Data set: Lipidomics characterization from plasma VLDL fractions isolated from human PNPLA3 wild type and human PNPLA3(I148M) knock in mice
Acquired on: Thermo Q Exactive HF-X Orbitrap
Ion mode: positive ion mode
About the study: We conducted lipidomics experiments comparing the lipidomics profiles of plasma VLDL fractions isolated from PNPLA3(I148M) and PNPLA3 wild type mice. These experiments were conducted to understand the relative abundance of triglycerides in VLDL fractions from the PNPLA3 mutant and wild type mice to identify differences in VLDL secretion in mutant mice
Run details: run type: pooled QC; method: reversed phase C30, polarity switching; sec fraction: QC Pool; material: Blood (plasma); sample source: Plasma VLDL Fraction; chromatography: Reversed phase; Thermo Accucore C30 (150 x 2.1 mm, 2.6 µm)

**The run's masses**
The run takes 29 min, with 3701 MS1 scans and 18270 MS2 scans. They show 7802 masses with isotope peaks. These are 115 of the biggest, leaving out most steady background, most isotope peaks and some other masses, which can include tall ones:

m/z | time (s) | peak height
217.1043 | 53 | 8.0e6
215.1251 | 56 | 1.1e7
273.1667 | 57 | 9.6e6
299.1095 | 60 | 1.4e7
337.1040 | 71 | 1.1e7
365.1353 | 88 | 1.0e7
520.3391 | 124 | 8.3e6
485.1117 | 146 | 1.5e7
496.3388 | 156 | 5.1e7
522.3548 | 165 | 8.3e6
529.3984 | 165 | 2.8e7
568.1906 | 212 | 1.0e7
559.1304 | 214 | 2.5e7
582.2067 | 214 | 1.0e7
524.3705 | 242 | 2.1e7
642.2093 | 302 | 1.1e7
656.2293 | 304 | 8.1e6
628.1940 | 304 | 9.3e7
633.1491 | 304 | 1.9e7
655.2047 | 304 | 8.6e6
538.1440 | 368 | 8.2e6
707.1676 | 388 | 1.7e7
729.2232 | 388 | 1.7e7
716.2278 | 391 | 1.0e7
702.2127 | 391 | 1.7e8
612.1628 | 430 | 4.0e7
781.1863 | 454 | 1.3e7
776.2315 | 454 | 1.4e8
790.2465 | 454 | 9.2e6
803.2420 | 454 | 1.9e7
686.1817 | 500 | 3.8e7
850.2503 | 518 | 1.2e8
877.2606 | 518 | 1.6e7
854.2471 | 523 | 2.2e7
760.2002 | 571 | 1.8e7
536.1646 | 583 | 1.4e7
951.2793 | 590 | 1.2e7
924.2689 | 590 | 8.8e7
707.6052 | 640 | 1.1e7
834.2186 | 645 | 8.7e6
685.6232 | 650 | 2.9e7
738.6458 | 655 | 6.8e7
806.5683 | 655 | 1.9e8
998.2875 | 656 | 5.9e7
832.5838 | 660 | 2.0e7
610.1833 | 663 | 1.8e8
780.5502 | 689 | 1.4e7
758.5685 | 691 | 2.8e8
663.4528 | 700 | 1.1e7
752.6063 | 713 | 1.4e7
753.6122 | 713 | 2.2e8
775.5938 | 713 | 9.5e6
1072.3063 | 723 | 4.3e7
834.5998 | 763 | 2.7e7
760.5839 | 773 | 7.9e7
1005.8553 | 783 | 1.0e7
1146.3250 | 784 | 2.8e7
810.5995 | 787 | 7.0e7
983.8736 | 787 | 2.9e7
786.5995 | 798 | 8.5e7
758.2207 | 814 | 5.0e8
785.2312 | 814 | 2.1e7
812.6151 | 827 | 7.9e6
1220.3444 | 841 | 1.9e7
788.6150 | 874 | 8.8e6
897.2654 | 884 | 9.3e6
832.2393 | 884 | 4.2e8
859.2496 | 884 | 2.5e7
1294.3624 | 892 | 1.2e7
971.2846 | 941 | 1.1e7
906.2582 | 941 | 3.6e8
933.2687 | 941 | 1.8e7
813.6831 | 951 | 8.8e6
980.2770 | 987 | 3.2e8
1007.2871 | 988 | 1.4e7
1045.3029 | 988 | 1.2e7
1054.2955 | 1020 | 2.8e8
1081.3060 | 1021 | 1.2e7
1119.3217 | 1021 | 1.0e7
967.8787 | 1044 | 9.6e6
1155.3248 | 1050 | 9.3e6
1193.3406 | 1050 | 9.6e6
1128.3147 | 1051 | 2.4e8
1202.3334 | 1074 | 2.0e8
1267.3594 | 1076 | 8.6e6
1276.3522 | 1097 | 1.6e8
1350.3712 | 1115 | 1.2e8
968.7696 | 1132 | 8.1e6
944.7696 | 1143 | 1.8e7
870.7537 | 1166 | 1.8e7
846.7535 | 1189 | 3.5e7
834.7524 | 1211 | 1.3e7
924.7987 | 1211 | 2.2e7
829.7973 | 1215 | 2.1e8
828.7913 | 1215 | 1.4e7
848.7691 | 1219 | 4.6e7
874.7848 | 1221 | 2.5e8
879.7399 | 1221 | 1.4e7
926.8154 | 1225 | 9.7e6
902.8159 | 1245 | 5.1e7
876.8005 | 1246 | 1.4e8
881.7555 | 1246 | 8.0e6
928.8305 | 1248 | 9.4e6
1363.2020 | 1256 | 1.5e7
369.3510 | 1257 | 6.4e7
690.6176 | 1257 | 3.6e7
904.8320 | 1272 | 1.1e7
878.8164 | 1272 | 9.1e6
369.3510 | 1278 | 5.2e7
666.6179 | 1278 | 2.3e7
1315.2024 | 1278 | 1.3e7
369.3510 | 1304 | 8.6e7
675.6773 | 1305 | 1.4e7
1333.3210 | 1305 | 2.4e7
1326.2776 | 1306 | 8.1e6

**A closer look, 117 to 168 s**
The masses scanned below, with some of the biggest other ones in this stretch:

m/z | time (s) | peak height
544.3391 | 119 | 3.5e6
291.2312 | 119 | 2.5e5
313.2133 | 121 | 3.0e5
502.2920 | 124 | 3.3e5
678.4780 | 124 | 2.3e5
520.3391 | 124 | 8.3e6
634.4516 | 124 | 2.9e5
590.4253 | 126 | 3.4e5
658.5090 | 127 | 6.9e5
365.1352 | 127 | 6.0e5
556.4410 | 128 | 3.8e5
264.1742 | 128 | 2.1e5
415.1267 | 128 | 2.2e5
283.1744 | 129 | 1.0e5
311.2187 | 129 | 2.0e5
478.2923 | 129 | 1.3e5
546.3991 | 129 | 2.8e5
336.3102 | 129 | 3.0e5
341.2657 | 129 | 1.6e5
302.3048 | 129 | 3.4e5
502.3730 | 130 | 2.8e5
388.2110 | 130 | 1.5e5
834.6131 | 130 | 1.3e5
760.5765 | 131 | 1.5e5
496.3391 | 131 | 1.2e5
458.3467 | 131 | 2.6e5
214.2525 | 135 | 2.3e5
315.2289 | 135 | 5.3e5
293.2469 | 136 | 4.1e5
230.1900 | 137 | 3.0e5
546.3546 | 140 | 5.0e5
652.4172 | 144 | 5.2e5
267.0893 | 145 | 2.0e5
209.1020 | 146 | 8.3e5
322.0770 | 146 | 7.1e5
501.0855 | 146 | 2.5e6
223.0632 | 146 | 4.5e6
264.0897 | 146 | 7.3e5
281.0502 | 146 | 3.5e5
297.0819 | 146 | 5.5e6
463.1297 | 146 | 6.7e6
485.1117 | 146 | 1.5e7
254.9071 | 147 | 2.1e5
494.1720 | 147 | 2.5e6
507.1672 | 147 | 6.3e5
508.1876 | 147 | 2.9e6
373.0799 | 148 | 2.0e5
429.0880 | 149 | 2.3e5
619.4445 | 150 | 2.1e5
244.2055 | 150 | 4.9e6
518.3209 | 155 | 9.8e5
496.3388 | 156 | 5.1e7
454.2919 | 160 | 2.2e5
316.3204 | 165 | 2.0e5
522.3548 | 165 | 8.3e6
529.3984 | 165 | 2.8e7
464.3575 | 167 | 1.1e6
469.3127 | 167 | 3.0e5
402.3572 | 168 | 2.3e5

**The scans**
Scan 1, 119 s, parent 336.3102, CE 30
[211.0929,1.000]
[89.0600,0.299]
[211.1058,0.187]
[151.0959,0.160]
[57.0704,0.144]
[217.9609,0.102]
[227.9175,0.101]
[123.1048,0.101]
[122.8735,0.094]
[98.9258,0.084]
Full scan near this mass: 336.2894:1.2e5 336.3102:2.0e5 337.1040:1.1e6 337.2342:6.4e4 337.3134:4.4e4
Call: Low-mass fragments fit 89.0600 C4H9O2+, 57.0704 C4H9+.

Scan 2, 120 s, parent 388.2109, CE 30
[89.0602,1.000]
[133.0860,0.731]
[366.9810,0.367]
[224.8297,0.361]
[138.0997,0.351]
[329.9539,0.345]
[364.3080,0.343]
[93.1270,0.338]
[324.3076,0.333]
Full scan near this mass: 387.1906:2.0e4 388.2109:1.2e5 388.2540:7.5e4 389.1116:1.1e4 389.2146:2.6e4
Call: Ion formula probably C22H30NO5+. This scan alone may not settle the call. Some main peaks are unassigned, so the spectrum may be mixed.

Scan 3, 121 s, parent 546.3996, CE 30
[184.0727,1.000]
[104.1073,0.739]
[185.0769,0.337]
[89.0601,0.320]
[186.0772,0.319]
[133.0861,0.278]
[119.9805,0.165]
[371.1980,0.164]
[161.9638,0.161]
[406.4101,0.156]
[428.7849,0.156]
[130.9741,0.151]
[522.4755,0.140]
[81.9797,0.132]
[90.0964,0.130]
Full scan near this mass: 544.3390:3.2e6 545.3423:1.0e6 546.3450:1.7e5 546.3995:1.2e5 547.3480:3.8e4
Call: Low-mass fragments fit 133.0861 C6H13O3+, 104.1073 C5H14NO+, 89.0601 C4H9O2+. The spectrum may be mixed.

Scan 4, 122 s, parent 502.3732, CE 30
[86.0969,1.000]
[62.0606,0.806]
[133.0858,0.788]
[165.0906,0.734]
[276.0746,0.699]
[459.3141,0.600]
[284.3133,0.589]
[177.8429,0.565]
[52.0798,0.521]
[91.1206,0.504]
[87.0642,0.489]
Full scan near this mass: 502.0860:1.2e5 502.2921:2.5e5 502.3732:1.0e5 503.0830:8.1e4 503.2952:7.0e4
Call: Ion formula probably C27H52NO7+. This scan alone may not settle the call. The spectrum may be mixed.

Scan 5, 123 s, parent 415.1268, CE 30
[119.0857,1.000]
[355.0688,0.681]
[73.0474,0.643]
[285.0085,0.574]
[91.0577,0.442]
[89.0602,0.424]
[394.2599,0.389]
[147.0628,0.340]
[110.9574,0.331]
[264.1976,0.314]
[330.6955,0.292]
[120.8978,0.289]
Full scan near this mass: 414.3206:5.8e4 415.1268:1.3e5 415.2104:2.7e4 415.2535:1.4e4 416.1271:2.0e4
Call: Likely siloxane background ion.

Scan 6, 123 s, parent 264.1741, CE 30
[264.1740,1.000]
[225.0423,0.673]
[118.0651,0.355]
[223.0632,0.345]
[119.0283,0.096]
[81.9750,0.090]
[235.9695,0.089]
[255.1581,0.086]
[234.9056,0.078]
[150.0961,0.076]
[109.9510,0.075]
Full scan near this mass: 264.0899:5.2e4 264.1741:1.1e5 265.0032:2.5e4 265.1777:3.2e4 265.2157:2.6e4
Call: Likely siloxane background ion. This scan alone may not settle the call.

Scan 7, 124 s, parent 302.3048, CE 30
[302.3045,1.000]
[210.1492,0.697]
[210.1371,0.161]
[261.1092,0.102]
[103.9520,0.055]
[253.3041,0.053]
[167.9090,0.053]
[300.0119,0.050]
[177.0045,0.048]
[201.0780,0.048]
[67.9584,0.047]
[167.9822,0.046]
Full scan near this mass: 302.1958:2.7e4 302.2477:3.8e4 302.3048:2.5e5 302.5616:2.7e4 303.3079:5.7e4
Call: Ion formula probably C18H40NO2+.

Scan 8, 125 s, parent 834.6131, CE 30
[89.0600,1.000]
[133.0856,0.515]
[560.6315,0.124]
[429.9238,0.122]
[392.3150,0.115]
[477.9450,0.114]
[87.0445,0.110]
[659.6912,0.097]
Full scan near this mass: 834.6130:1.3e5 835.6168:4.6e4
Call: [M+NH4]+ of C41H84O15; a weak lead is CCCCCCCCCCCCCOCCOCCOCCOCCOCCOCCOCCOCCOCCOCCOCCOCCOCCOCCO or something close to it.
Assigned peaks:
- m/z 87.0445 C4H7O2+
- m/z 89.0600 C4H9O2+
- m/z 133.0856 C6H13O3+
Candidates for C41H84O15 [M+NH4]+, with the chance of each:
- 38% CCCCCCCCCCCCCOCCOCCOCCOCCOCCOCCOCCOCCOCCOCCOCCOCCOCCOCCO
- 62% none of these

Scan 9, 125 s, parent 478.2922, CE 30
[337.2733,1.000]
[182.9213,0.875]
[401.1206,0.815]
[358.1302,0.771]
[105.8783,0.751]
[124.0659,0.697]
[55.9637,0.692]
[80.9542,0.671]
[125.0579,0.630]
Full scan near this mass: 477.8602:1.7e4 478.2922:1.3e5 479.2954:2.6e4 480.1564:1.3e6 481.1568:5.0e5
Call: LPE 18:2, C23H44NO7P, [M+H]+; lysophosphatidylethanolamine by its class-specific fragments.
Assigned peaks:
- m/z 337.2733 C21H37O3+

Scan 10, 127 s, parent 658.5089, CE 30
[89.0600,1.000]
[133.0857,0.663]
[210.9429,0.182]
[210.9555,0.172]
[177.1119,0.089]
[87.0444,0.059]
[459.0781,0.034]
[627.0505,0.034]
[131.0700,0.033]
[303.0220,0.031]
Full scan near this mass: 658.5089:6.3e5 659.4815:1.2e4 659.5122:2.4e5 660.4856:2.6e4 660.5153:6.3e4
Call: Ion C33H72NO11+, likely [M+NH4]+ of C33H68O11; structure open.
Assigned peaks:
- m/z 87.0444 C4H7O2+
- m/z 89.0600 C4H9O2+
- m/z 133.0857 C6H13O3+
- m/z 177.1119 C8H17O4+
Candidates for C33H68O11 [M+NH4]+, with the chance of each:
- 15% C13-Alcohol-10-ethoxylate, CCCCCCCCCCCCCOCCOCCOCCOCCOCCOCCOCCOCCOCCOCCO
- 15% CCCCCCCCCCCC(C)OCCOCCOCCOCCOCCOCCOCCOCCOCCOCCO
- 5% CC(C)CCCCCCCCCCOCCOCCOCCOCCOCCOCCOCCOCCOCCOCCO
- 65% none of these

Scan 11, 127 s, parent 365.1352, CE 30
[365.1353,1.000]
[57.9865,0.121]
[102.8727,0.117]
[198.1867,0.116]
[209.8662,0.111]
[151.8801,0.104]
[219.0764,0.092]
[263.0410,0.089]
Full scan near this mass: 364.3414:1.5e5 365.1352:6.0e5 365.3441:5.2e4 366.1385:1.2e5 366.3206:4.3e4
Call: Ion formula C20H22NaO5+; adduct and structure open. This ion alone may not settle the call.

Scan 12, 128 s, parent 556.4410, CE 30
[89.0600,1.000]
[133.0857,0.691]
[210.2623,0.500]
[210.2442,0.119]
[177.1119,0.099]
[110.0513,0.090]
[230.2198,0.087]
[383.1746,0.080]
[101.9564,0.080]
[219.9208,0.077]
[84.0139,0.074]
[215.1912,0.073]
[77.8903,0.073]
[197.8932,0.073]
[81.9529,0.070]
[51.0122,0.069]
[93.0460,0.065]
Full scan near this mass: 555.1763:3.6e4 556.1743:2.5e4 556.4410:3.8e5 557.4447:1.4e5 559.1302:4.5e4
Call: [M+NH4]+ of C28H58O9; a weak lead is Octaethylene glycol monododecyl ether, CCCCCCCCCCCCOCCOCCOCCOCCOCCOCCOCCOCCO or something close to it. Class: Organooxygen compounds.
Assigned peaks:
- m/z 89.0600 C4H9O2+
- m/z 133.0857 C6H13O3+
- m/z 177.1119 C8H17O4+
Candidates for C28H58O9 [M+NH4]+, with the chance of each:
- 39% Octaethylene glycol monododecyl ether, CCCCCCCCCCCCOCCOCCOCCOCCOCCOCCOCCOCCO
- 14% CCCCCCOCCOCCOCCOCCOCCOCCOCCOCCOCCCCCC
- 9% CCCCCCCOCCOCCOCCOCCOCCOCCOCCOCCOCCCCC
- 38% none of these

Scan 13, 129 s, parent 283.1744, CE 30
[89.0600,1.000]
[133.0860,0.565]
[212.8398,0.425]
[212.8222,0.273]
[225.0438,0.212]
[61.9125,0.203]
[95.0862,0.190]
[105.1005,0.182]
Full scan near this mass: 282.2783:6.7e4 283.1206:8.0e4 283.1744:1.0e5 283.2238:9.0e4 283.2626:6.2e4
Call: Tentatively Hexaethylene glycol, OCCOCCOCCOCCOCCOCCO (C12H26O7, [M+H]+). The spectrum may be mixed.
Assigned peaks:
- m/z 89.0600 C4H9O2+
- m/z 95.0862 C7H11+
- m/z 133.0860 C6H13O3+
Candidates for C12H26O7 [M+H]+, with the chance of each:
- 64% Hexaethylene glycol, OCCOCCOCCOCCOCCOCCO
- 36% none of these

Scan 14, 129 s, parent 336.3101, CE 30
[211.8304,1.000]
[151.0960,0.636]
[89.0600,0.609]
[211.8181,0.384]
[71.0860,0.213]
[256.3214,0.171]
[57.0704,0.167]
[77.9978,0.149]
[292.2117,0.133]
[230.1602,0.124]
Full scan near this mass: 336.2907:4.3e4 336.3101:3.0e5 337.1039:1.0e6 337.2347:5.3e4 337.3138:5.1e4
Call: Low-mass fragments fit 89.0600 C4H9O2+, 71.0860 C5H11+, 57.0704 C4H9+.

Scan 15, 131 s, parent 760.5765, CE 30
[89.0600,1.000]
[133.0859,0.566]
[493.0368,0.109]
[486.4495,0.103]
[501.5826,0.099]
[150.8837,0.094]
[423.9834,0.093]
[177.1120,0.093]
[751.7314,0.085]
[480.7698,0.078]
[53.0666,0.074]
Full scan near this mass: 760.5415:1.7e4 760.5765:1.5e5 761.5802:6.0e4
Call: Ion formula probably C38H82NO13+. This scan alone may not settle the call.
Assigned peaks:
- m/z 89.0600 C4H9O2+
- m/z 133.0859 C6H13O3+
- m/z 177.1120 C8H17O4+
Candidates for C38H78O13 [M+NH4]+, with the chance of each:
- 24% CCCCCCCCCCCCCCOCCOCCOCCOCCOCCOCCOCCOCCOCCOCCOCCOCCO
- 76% none of these

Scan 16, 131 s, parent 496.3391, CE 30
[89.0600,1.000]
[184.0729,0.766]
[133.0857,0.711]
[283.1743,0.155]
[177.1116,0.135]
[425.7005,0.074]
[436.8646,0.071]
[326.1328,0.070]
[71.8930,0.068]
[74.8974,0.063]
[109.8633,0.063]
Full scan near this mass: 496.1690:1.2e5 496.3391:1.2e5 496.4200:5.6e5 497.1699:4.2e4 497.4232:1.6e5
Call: Ion formula C24H51NO7P+; adduct and structure open. Class: Glycerophospholipids.
Assigned peaks:
- m/z 184.0729 C5H15NO4P+

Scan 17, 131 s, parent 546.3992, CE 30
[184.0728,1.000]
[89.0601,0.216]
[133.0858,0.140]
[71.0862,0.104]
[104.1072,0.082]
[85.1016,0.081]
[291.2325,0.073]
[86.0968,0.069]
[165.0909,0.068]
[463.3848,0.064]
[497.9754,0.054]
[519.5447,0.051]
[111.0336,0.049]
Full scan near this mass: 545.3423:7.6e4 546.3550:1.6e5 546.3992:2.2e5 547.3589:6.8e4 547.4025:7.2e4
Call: Low-mass fragments fit 133.0858 C6H13O3+, 104.1072 C5H14NO+, 89.0601 C4H9O2+, 86.0968 C5H12N+, 85.1016 C6H13+.

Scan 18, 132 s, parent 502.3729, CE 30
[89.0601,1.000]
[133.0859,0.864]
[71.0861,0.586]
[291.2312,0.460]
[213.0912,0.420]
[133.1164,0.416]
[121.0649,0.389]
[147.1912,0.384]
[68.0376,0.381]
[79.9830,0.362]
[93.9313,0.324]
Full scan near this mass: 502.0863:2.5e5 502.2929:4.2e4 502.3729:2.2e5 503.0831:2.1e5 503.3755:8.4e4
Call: Tentatively CCCCCCCCCc1ccc(OCCOCCOCCOCCOCCOCCO)cc1 (C27H48O7, [M+NH4]+). The spectrum may be mixed.
Assigned peaks:
- m/z 71.0861 C5H11+
- m/z 121.0649 C8H9O+
- m/z 213.0912 C14H13O2+
Candidates for C27H48O7 [M+NH4]+, with the chance of each:
- 62% CCCCCCCCCc1ccc(OCCOCCOCCOCCOCCOCCO)cc1
- 38% none of these

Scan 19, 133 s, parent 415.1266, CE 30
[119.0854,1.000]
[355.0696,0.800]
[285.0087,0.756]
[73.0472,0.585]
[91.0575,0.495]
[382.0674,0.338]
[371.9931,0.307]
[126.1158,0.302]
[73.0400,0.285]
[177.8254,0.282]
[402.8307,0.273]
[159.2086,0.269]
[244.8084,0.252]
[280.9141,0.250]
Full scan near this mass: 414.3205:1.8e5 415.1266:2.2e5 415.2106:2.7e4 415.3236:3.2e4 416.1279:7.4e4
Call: Likely siloxane background ion. This scan alone may not settle the call.

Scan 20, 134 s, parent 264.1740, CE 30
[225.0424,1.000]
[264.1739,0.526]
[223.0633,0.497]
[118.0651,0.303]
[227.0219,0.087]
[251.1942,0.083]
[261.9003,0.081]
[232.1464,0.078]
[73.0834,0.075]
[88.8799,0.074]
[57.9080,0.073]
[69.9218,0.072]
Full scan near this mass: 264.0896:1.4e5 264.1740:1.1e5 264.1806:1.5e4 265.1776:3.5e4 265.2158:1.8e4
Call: Likely siloxane background ion. The spectrum may be mixed.

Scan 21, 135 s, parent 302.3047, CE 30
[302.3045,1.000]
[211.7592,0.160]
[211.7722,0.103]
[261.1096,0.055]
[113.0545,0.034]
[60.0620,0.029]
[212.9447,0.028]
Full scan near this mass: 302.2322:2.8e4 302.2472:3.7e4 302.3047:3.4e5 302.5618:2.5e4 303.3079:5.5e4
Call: Ion formula probably C18H40NO2+.

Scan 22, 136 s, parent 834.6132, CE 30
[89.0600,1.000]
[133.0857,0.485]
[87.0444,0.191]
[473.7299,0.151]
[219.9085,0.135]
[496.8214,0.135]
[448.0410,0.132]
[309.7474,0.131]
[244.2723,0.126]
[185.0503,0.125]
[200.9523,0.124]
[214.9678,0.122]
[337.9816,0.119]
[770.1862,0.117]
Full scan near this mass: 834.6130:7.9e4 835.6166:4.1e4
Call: [M+NH4]+ of C41H84O15; a weak lead is CCCCCCCCCCCCCOCCOCCOCCOCCOCCOCCOCCOCCOCCOCCOCCOCCOCCOCCO or something close to it. This scan alone may not settle the call.
Assigned peaks:
- m/z 87.0444 C4H7O2+
- m/z 89.0600 C4H9O2+
- m/z 133.0857 C6H13O3+

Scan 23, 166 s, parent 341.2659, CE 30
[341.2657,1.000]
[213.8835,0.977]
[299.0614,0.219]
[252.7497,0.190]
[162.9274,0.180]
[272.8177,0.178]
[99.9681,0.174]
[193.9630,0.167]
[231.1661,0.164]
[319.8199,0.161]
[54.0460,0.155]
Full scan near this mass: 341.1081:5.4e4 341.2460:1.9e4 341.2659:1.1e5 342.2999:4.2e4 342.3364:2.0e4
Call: Ion formula probably C18H38NaO4+. This ion alone may not settle the call. Some main peaks are unassigned, so the spectrum may be mixed.

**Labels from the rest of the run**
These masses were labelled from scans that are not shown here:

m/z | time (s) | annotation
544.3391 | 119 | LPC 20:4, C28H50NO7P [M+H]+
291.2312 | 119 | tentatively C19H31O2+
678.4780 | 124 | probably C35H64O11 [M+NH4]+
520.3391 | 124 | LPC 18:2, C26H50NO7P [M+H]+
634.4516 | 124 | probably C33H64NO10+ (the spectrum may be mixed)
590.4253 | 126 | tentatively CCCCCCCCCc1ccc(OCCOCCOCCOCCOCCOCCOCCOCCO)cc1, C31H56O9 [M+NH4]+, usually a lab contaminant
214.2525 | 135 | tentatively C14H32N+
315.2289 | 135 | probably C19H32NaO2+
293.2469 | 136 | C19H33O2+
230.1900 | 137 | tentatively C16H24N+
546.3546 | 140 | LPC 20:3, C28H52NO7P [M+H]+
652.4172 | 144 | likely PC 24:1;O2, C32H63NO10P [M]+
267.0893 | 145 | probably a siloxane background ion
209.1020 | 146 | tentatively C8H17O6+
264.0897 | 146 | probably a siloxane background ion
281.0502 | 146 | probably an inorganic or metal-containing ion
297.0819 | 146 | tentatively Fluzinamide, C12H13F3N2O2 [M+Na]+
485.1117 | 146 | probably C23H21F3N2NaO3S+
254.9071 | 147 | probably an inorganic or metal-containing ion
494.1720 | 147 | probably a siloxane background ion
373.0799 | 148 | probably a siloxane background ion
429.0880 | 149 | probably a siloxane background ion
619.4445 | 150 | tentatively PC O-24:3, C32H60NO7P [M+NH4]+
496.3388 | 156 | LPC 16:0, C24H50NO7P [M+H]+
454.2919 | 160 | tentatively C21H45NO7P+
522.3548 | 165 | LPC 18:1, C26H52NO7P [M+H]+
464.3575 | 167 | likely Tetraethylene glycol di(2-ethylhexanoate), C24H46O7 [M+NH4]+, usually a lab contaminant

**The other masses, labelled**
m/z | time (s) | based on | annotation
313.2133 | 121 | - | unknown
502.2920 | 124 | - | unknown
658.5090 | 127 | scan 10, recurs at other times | probably C33H68O11 [M+NH4]+ (perhaps background, or a peak's tail)
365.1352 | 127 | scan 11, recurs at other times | probably C20H22NaO5+ (perhaps background, or a peak's tail)
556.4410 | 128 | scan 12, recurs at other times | tentatively Octaethylene glycol monododecyl ether or an isomer, C28H58O9 [M+NH4]+, usually a lab contaminant (perhaps background, or a peak's tail)
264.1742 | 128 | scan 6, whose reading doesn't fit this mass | unknown
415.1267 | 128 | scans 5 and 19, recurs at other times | probably a siloxane background ion (perhaps background, or a peak's tail)
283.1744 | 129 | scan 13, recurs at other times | tentatively Hexaethylene glycol, C12H26O7 [M+H]+ (the spectrum may be mixed), usually a lab contaminant (perhaps background, or a peak's tail)
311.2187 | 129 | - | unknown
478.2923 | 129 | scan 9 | LPE 18:2, C23H44NO7P [M+H]+
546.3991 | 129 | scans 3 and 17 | unknown
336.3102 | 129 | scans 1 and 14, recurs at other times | unknown (perhaps background, or a peak's tail)
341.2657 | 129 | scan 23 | tentatively C18H38NaO4+ (the spectrum may be mixed)
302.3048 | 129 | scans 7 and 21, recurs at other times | tentatively C18H40NO2+ (perhaps background, or a peak's tail)
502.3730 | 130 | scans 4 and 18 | tentatively CCCCCCCCCc1ccc(OCCOCCOCCOCCOCCOCCO)cc1, C27H48O7 [M+NH4]+ (the spectrum may be mixed), usually a lab contaminant
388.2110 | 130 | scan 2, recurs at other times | tentatively C22H30NO5+ (the spectrum may be mixed) (perhaps background, or a peak's tail)
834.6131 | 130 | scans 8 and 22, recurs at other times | tentatively CCCCCCCCCCCCCOCCOCCOCCOCCOCCOCCOCCOCCOCCOCCOCCOCCOCCOCCO or an isomer, C41H84O15 [M+NH4]+, usually a lab contaminant (perhaps background, or a peak's tail)
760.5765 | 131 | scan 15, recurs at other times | tentatively C38H82NO13+ (perhaps background, or a peak's tail)
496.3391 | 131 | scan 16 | C24H51NO7P+
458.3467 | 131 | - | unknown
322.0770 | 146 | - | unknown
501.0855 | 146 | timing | probably [M+K]+ of the molecule that gives 485.1117 (C23H21F3N2O3S)
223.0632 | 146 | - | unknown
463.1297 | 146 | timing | probably [M+H]+ of the molecule that gives 485.1117 (C23H21F3N2O3S)
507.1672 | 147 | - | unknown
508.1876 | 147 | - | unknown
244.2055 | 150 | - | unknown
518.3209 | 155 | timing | probably [M+Na]+ of the molecule that gives 496.3388 (LPC 16:0)
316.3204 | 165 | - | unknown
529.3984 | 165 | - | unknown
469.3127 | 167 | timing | probably [M+Na]+ of the molecule that gives 464.3575 (likely Tetraethylene glycol di(2-ethylhexanoate)), usually a lab contaminant
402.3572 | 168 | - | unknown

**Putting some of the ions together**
- At 146 s, 3 masses probably come from one molecule, C23H21F3N2O3S: 485.1117 [M+Na]+, 463.1297 [M+H]+ and 501.0855 [M+K]+.
- At 156 s, 2 masses probably come from one molecule, LPC 16:0 (C24H50NO7P): 496.3388 [M+H]+ and 518.3209 [M+Na]+.
- At 167 s, 2 masses probably come from one molecule, likely Tetraethylene glycol di(2-ethylhexanoate) (C24H46O7), usually a lab contaminant: 464.3575 [M+NH4]+ and 469.3127 [M+Na]+.